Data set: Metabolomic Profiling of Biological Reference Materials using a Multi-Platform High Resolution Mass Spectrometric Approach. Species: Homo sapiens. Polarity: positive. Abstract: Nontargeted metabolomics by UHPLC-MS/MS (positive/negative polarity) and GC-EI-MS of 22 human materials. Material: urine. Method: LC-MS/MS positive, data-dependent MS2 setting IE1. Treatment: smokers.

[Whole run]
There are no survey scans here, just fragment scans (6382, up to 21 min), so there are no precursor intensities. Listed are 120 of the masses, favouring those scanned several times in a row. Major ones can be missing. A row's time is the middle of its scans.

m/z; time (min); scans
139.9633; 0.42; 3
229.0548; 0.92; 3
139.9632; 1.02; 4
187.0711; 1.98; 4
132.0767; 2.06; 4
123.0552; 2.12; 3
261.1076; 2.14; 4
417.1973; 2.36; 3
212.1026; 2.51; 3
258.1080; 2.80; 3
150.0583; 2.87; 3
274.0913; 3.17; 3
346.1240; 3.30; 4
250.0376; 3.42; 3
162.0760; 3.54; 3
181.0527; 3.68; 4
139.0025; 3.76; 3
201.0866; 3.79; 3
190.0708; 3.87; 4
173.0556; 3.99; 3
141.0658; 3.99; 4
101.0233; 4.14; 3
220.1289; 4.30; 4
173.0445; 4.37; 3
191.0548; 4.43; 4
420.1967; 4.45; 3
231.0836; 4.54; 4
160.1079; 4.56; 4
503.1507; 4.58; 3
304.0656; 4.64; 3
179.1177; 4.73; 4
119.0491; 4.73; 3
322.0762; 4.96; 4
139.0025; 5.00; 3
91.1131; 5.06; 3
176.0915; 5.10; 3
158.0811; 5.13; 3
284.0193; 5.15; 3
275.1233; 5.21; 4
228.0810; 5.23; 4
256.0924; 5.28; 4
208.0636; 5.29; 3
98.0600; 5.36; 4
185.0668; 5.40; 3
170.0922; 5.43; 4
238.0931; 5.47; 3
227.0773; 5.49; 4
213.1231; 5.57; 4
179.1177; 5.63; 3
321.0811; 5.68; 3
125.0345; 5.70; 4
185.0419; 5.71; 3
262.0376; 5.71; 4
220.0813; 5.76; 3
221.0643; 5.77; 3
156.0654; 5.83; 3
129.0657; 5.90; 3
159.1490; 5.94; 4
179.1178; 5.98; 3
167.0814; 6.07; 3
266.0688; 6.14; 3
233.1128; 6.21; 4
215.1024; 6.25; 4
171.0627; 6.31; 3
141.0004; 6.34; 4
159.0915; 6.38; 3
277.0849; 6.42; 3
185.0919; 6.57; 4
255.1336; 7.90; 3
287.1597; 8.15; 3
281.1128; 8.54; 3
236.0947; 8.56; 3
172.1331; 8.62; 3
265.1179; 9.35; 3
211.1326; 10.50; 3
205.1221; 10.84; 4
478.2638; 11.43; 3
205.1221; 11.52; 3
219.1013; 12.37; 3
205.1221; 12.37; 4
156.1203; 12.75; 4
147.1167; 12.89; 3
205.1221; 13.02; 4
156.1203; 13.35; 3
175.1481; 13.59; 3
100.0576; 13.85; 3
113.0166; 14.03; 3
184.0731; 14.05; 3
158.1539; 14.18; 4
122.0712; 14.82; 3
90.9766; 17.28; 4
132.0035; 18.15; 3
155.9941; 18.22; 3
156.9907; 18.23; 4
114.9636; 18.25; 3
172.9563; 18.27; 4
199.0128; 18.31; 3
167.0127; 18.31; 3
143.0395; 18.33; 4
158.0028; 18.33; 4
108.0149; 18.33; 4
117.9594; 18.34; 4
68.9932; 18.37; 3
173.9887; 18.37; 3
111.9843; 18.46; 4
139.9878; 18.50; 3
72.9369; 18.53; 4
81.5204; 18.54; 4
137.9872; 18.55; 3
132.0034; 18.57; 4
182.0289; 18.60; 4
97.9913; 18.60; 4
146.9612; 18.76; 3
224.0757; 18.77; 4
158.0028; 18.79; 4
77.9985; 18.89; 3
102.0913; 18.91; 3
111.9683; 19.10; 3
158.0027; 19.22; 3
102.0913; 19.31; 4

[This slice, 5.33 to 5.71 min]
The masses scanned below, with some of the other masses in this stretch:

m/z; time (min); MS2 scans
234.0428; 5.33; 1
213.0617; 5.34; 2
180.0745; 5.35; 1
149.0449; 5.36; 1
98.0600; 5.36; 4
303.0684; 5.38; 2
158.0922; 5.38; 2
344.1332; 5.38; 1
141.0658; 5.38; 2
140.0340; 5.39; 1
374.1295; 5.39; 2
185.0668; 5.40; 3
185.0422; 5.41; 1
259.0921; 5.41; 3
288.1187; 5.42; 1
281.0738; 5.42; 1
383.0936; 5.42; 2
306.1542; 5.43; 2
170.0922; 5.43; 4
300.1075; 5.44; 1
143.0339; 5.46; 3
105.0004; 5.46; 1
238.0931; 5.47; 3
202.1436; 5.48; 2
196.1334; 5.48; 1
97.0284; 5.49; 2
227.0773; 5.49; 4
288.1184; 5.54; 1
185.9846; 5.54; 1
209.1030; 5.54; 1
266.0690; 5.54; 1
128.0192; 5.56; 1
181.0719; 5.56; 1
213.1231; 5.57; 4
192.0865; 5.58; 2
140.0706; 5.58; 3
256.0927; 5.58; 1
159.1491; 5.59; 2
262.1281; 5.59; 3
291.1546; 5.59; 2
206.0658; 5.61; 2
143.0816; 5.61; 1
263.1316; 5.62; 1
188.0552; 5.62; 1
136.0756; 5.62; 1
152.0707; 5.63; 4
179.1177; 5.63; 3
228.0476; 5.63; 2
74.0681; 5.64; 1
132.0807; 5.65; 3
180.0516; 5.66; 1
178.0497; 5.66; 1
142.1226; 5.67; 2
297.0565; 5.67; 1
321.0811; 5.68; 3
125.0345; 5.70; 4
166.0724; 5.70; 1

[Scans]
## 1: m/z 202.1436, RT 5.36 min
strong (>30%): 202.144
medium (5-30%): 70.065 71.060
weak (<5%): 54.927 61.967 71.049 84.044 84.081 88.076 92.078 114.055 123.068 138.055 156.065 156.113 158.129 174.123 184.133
Tentative composition C10H20NO3+. The call may need more than this one scan.
Annotated peaks: 70.065 C4H8N+ | 71.049 C4H7O+ | 84.044 C4H6NO+ | 84.081 C5H10N+ | 88.076 C4H10NO+ | 114.055 C5H8NO2+ loss of C5H12O | 123.068 C7H9NO+• | 184.133 C10H18NO2+ loss of H2O | 202.144 precursor

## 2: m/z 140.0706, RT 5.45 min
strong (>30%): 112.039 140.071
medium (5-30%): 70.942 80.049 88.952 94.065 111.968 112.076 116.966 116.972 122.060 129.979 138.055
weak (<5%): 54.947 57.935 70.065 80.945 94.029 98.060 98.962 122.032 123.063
Ion formula C7H10NO2+; adduct and structure open.

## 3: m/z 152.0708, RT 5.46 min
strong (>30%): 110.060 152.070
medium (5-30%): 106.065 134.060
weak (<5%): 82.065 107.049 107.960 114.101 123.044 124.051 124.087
Ion formula C8H10NO2+; adduct and structure open.
Annotated peaks: 82.065 C5H8N+ loss of C3H2O2 | 106.065 C7H8N+ loss of CH2O2 | 107.049 C7H7O+ loss of CH3NO | 110.060 C6H8NO+ loss of C2H2O | 123.044 C7H7O2+ loss of CH3N | 134.060 C8H8NO+ loss of H2O | 152.070 precursor

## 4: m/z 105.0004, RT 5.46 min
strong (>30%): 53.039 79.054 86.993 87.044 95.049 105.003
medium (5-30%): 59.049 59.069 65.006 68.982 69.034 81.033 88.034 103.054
Formula: undetermined. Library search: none.

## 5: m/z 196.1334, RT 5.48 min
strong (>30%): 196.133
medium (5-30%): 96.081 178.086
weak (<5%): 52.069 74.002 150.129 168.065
Tentative composition C11H18NO2+.
Annotated peaks: 96.081 C6H10N+ | 150.129 C10H16N+ loss of CH2O2 | 196.133 precursor

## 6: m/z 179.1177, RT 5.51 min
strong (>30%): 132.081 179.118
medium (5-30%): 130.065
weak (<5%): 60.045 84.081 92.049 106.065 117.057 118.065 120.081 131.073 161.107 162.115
Ion formula C10H15N2O+; adduct and structure open. Likely class: Pyridines and derivatives.
Annotated peaks: 130.065 C9H8N+ | 132.081 C9H10N+ loss of CH5NO | 179.118 precursor

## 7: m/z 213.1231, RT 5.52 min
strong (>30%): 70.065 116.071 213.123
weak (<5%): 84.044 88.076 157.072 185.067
Tentatively Pro-Pro, O=C(O)C1CCCN1C(=O)C1CCCN1 or a related isomer (C10H16N2O3, [M+H]+). Likely class: Carboxylic acids and derivatives.
Annotated peaks: 70.065 C4H8N+ | 116.071 C5H10NO2+ loss of C5H7NO | 213.123 precursor

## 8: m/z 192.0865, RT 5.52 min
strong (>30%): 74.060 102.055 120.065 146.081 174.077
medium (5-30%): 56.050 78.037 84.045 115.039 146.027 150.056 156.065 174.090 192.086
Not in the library, but it fragments like 2 -(Butylamido)-4-hydroxybutanoic acid (CCCC(=O)NC(CCO)C(=O)O) offset by +1.9793 = +O -CH2. (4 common, 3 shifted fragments) Formula C7H13NO5, [M+H]+. The formula is firmer than the structure.
Annotated peaks: 56.050 C3H6N+ | 74.060 C3H8NO+ | 84.045 C4H6NO+ | 102.055 C4H8NO2+ loss of C3H6O3 | 120.065 C4H10NO3+ loss of C3H4O2 | 146.081 C6H12NO3+ loss of CH2O2 | 156.065 C7H10NO3+ loss of 2 H2O | 174.077 C7H12NO4+ loss of H2O | 192.086 precursor

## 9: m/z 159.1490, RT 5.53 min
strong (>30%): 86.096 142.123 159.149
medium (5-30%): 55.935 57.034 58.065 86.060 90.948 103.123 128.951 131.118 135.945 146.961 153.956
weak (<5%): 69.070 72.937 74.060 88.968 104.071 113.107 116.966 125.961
Likely C3:0 Cadaverine, CCC(=O)NCCCCCN (C8H18N2O, [M+H]+).
Annotated peaks: 57.034 C3H5O+ | 58.065 C3H8N+ | 74.060 C3H8NO+ loss of C5H11N | 86.060 C4H8NO+ from *CNC(=O)CC | 86.096 C5H12N+ from *CCCCCN | 103.123 C5H15N2+ from *NCCCCCN | 131.118 C6H15N2O+ loss of C2H4 | 142.123 C8H16NO+ loss of NH3 | 159.149 precursor
Chance of each structure for C8H18N2O [M+H]+: C3:0 Cadaverine, CCC(=O)NCCCCCN 0.82 | none of these 0.18

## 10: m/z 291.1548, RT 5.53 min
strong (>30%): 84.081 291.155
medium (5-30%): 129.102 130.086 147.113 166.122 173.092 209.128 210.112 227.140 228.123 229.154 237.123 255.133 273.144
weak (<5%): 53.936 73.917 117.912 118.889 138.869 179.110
Likely formula C12H22N2O6 ([M+H]+, ion C12H23N2O6+). Likely class: Carboxylic acids and derivatives.
Annotated peaks: 84.081 C5H10N+ | 129.102 C6H13N2O+ | 130.086 C6H12NO2+ | 147.113 C6H15N2O2+ | 166.122 C10H16NO+ | 173.092 C7H13N2O3+ | 209.128 C11H17N2O2+ | 210.112 C11H16NO3+ | 228.123 C11H18NO4+ loss of CH5NO2 | 229.154 C11H21N2O3+ loss of CH2O3 | 237.123 C12H17N2O3+ loss of 3 H2O | 255.133 C12H19N2O4+ loss of 2 H2O | 273.144 C12H21N2O5+ loss of H2O | 291.155 precursor
Chance of each structure for C12H22N2O6 [M+H]+: CC(O)(CC(=O)O)CC(=O)NCCCCC(N)C(=O)O (in silico) 0.16 | CC(O)(CC(=O)O)CC(=O)NC(CCCCN)C(=O)O 0.10 | none of these 0.74

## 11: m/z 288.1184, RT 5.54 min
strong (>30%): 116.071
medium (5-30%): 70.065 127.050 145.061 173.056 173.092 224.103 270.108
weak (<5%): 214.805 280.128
Likely formula C11H17N3O6 ([M+H]+, ion C11H18N3O6+).
Annotated peaks: 70.065 C4H8N+ | 116.071 C5H10NO2+ | 127.050 C5H7N2O2+ | 145.061 C5H9N2O3+ | 173.056 C6H9N2O4+ | 173.092 C7H13N2O3+ | 224.103 C10H14N3O3+ loss of CH2O2 + H2O | 270.108 C11H16N3O5+ loss of H2O
Chance of each structure for C11H17N3O6 [M+H]+: Asp-Gly-Pro, NC(CC(=O)O)C(=O)NCC(=O)N1CCCC1C(=O)O 0.27 | NC(CC(=O)NCC(=O)N1CCCC1C(=O)O)C(=O)O (in silico) 0.09 | none of these 0.64

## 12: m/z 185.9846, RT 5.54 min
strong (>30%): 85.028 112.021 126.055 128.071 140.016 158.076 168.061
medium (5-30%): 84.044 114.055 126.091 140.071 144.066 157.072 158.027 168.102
Reads as iron adduct ion (FeC5H8NO3+). This scan alone may not settle the call.

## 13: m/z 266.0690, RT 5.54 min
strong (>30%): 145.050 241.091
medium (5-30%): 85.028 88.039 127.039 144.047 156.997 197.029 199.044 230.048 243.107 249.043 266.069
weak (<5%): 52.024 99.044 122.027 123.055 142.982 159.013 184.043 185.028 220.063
Likely formula C9H15NO6S ([M+H]+, ion C9H16NO6S+). Likely class: Carboxylic acids and derivatives.
Annotated peaks: 85.028 C4H5O2+ | 88.039 C3H6NO2+ | 127.039 C6H7O3+ | 144.047 C6H10NOS+ | 145.050 C6H9O4+ | 230.048 C9H12NO4S+ loss of 2 H2O | 249.043 C9H13O6S+ loss of NH3 | 266.069 precursor
Chance of each structure for C9H15NO6S [M+H]+: NC(CSC(CCC(=O)O)CC(=O)O)C(=O)O (in silico) 0.12 | NC(CSCC(CCC(=O)O)C(=O)O)C(=O)O (in silico) 0.03 | none of these 0.85

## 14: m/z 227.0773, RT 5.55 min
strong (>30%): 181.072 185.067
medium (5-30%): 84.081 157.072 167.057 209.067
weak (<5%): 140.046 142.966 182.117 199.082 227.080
Likely 5-Acetylamino-6-formylamino-3-methyluracil, CC(=O)Nc1c(NC=O)[nH]c(=O)n(C)c1=O (C8H10N4O4, [M+H]+). Likely class: Organonitrogen compounds.
Annotated peaks: 84.081 C5H10N+ | 157.072 C5H9N4O2+ loss of C3H2O2 | 167.057 C6H7N4O2+ loss of C2H4O2 | 181.072 C7H9N4O2+ loss of CH2O2 | 185.067 C6H9N4O3+ loss of C2H2O | 209.067 C8H9N4O3+ loss of H2O | 227.080 precursor
Chance of each structure for C8H10N4O4 [M+H]+: 5-Acetylamino-6-formylamino-3-methyluracil, CC(=O)Nc1c(NC=O)[nH]c(=O)n(C)c1=O 0.79 | none of these 0.21

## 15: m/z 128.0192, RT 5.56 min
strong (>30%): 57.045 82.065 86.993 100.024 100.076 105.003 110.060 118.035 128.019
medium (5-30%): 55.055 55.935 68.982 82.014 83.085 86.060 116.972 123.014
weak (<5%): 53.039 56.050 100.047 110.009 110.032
Reads as magnesium adduct ion (MgC3H6NO3+).

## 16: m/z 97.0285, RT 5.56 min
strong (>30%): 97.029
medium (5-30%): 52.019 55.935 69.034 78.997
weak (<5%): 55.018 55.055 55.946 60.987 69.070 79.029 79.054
Tentative composition C5H5O2+. May be an in-source fragment.

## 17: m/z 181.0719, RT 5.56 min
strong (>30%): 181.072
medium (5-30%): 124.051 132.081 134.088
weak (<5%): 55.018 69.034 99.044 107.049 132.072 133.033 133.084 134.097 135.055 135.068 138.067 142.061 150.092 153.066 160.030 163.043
Likely formula C7H8N4O2 ([M+H]+, ion C7H9N4O2+).

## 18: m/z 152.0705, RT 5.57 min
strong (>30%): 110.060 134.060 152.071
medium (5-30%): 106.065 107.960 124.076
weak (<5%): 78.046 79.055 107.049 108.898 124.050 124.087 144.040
Likely Acetaminophen, CC(=O)Nc1ccc(O)cc1 or a close isomer (C8H9NO2, [M+H]+).
Annotated peaks: 79.055 C6H7+ loss of C2H3NO2 | 106.065 C7H8N+ loss of CH2O2 | 107.049 C7H7O+ loss of CH3NO | 110.060 C6H8NO+ loss of C2H2O | 124.076 C7H10NO+ loss of CO | 134.060 C8H8NO+ loss of H2O | 152.071 precursor
Chance of each structure for C8H9NO2 [M+H]+: Acetaminophen, CC(=O)Nc1ccc(O)cc1 0.37 | none of these 0.63

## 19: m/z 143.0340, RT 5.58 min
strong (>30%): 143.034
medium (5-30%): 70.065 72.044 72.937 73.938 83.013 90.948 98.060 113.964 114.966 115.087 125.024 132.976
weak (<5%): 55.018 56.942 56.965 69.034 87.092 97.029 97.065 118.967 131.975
Precursor loses H2O to 125.024, CH2O2 to 97.029, C2H4O2 to 83.013, C2H2O3 to 69.034. Small ions: 125.024 C6H5O3+, 97.029 C5H5O2+, 83.013 C4H3O2+, 69.034 C4H5O+, 55.018 C3H3O+. Formula: undetermined. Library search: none.

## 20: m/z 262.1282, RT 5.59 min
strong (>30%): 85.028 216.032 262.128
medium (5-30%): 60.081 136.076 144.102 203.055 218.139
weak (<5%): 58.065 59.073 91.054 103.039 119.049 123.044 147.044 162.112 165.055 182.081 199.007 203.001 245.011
Ion formula C11H20NO6+; adduct and structure open. Likely class: Fatty Acyls.
Annotated peaks: 60.081 C3H10N+ | 85.028 C4H5O2+ | 103.039 C4H7O3+ | 136.076 C8H10NO+ | 144.102 C7H14NO2+ | 165.055 C9H9O3+ | 182.081 C9H12NO3+ | 203.055 C8H11O6+ loss of C3H9N | 218.139 C10H20NO4+ loss of CO2 | 262.128 precursor

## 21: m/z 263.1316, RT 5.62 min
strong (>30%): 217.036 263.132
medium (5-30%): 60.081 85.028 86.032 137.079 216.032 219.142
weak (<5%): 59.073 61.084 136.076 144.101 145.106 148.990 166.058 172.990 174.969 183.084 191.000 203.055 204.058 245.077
Tentative composition C11H20NO6+. What was isolated is the M+1 isotope of that ion.

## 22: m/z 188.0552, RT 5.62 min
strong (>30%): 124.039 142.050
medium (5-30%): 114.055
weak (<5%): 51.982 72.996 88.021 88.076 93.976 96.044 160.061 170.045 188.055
Ion formula C7H10NO5+; adduct and structure open. Likely class: Carboxylic acids and derivatives.
Annotated peaks: 114.055 C5H8NO2+ loss of C2H2O3 | 124.039 C6H6NO2+ loss of CH2O2 + H2O | 142.050 C6H8NO3+ loss of CH2O2 | 160.061 C6H10NO4+ loss of CO | 188.055 precursor

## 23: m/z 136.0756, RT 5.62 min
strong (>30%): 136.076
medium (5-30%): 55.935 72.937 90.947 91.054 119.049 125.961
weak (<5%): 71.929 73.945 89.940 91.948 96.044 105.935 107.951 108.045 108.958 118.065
Ion formula C8H10NO+; adduct and structure open. This scan alone may not settle the call.
Annotated peaks: 91.054 C7H7+ loss of CH3NO | 96.044 C5H6NO+ loss of C3H4 | 108.045 C6H6NO+ loss of C2H4 | 118.065 C8H8N+ loss of H2O | 119.049 C8H7O+ loss of NH3 | 136.076 precursor

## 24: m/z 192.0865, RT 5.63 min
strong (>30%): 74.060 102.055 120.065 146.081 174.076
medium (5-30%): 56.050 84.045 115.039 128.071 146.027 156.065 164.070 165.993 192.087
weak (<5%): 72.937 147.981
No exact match. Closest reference: a known compound, CC(=O)NC(C(=O)O)C(C)O ([M+H]+ 162.0761), shifted by +30.0106 (+CH2O). 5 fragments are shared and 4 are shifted. Ion C7H14NO5+, neutral C7H13NO5. Treat the relationship as a lead only.
Annotated peaks: 56.050 C3H6N+ | 74.060 C3H8NO+ | 84.045 C4H6NO+ | 102.055 C4H8NO2+ loss of C3H6O3 | 120.065 C4H10NO3+ loss of C3H4O2 | 128.071 C6H10NO2+ loss of CH2O2 + H2O | 146.081 C6H12NO3+ loss of CH2O2 | 156.065 C7H10NO3+ loss of 2 H2O | 174.076 C7H12NO4+ loss of H2O | 192.087 precursor

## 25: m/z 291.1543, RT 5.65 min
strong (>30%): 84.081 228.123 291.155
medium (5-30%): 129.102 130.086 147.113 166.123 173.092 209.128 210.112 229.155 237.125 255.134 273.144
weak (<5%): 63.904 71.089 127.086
Likely formula C12H22N2O6 ([M+H]+, ion C12H23N2O6+). Likely class: Carboxylic acids and derivatives.
Annotated peaks: 84.081 C5H10N+ | 127.086 C6H11N2O+ | 129.102 C6H13N2O+ | 130.086 C6H12NO2+ | 147.113 C6H15N2O2+ | 166.123 C10H16NO+ | 173.092 C7H13N2O3+ | 209.128 C11H17N2O2+ | 210.112 C11H16NO3+ | 228.123 C11H18NO4+ loss of CH5NO2 | 229.155 C11H21N2O3+ loss of CH2O3 | 255.134 C12H19N2O4+ loss of 2 H2O | 273.144 C12H21N2O5+ loss of H2O | 291.155 precursor
Chance of each structure for C12H22N2O6 [M+H]+: CC(O)(CC(=O)O)CC(=O)NCCCCC(N)C(=O)O (in silico) 0.16 | CC(O)(CC(=O)O)CC(=O)NC(CCCCN)C(=O)O 0.10 | none of these 0.74

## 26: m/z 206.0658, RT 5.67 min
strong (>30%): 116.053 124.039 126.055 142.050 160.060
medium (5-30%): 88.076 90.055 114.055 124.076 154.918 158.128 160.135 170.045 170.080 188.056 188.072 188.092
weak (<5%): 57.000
Likely formula C7H11NO6 ([M+H]+, ion C7H12NO6+). Likely class: Carboxylic acids and derivatives.
Annotated peaks: 88.076 C4H10NO+ | 90.055 C3H8NO2+ | 114.055 C5H8NO2+ loss of C2H4O4 | 124.039 C6H6NO2+ | 126.055 C6H8NO2+ loss of CH4O4 | 142.050 C6H8NO3+ loss of CH2O2 + H2O | 160.060 C6H10NO4+ loss of CH2O2 | 170.045 C7H8NO4+ loss of 2 H2O
Chance of each structure for C7H11NO6 [M+H]+: 4-[[(1S)-1-carboxyethyl]amino]-3-hydroxy-4-oxobutanoic acid, CC(NC(=O)C(O)CC(=O)O)C(=O)O 0.16 | 4-aminobutane-1,1,4-tricarboxylic acid, NC(CCC(C(=O)O)C(=O)O)C(=O)O 0.04 | none of these 0.80

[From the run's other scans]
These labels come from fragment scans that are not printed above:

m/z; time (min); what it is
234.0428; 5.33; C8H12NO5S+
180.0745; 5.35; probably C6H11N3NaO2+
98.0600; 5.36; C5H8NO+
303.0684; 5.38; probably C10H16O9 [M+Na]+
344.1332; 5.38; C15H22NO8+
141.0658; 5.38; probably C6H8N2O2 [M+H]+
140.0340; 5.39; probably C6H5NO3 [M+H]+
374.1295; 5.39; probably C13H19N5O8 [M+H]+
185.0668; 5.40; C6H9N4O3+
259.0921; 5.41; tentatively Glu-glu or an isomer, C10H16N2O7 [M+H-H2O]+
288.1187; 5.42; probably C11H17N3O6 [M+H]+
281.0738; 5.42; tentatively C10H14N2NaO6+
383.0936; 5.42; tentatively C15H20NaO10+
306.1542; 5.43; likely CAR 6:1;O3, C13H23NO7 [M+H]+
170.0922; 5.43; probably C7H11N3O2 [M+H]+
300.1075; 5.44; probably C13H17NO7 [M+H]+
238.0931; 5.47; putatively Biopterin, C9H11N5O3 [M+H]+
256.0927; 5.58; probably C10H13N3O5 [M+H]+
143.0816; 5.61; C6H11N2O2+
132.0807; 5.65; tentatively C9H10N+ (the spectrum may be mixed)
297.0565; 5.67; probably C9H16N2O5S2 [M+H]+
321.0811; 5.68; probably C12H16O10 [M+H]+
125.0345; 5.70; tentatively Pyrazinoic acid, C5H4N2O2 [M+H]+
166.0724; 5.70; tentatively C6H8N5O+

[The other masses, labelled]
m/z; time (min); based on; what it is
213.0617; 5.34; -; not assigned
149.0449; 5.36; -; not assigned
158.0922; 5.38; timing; probably [M+NH4]+ of the molecule that gives 141.0658 (C6H8N2O2)
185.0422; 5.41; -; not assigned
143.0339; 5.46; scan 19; not assigned
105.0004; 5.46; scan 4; not assigned
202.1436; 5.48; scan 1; tentatively C10H20NO3+
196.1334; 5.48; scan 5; tentatively C11H18NO2+
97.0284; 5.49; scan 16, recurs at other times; tentatively C5H5O2+ (perhaps background, or a peak's tail)
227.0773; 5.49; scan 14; likely 5-Acetylamino-6-formylamino-3-methyluracil, C8H10N4O4 [M+H]+
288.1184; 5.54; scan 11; probably C11H17N3O6 [M+H]+
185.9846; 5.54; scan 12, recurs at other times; probably an iron adduct ion (perhaps background, or a peak's tail)
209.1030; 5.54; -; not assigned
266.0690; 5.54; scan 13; probably C9H15NO6S [M+H]+
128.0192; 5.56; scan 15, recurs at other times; probably a magnesium adduct ion (perhaps background, or a peak's tail)
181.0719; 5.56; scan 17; probably C7H8N4O2 [M+H]+
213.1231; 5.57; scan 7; tentatively Pro-Pro or an isomer, C10H16N2O3 [M+H]+
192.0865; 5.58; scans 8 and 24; probably C7H13NO5 [M+H]+
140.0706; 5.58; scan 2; probably C7H10NO2+
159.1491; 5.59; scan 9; likely C3:0 Cadaverine, C8H18N2O [M+H]+
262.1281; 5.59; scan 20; C11H20NO6+
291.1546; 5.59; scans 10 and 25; probably C12H22N2O6 [M+H]+
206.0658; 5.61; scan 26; probably C7H11NO6 [M+H]+
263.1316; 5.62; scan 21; perhaps an isotope peak of C11H20NO6+
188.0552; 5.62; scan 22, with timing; probably [M+H-H2O]+ of the molecule that gives 206.0658 (C7H11NO6)
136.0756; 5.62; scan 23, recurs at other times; probably C8H10NO+ (perhaps background, or a peak's tail)
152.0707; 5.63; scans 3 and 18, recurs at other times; likely Acetaminophen or an isomer, C8H9NO2 [M+H]+ (perhaps background, or a peak's tail)
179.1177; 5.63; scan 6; C10H15N2O+
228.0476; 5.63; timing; probably [M+Na]+ of the molecule that gives 206.0658 (C7H11NO6)
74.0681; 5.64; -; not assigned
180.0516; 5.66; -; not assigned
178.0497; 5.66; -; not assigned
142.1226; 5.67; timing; probably [M+H-NH3]+ of the molecule that gives 159.1491 (likely C3:0 Cadaverine)

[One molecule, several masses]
- At 5.38 min, 2 masses probably come from one molecule, C6H8N2O2: 141.0658 [M+H]+ and 158.0922 [M+NH4]+.
- At 5.59 min, 2 masses probably come from one molecule, likely C3:0 Cadaverine (C8H18N2O): 159.1491 [M+H]+ and 142.1226 [M+H-NH3]+.
- At 5.61 min, 3 masses probably come from one molecule, C7H11NO6: 206.0658 [M+H]+, 228.0476 [M+Na]+ and 188.0552 [M+H-H2O]+.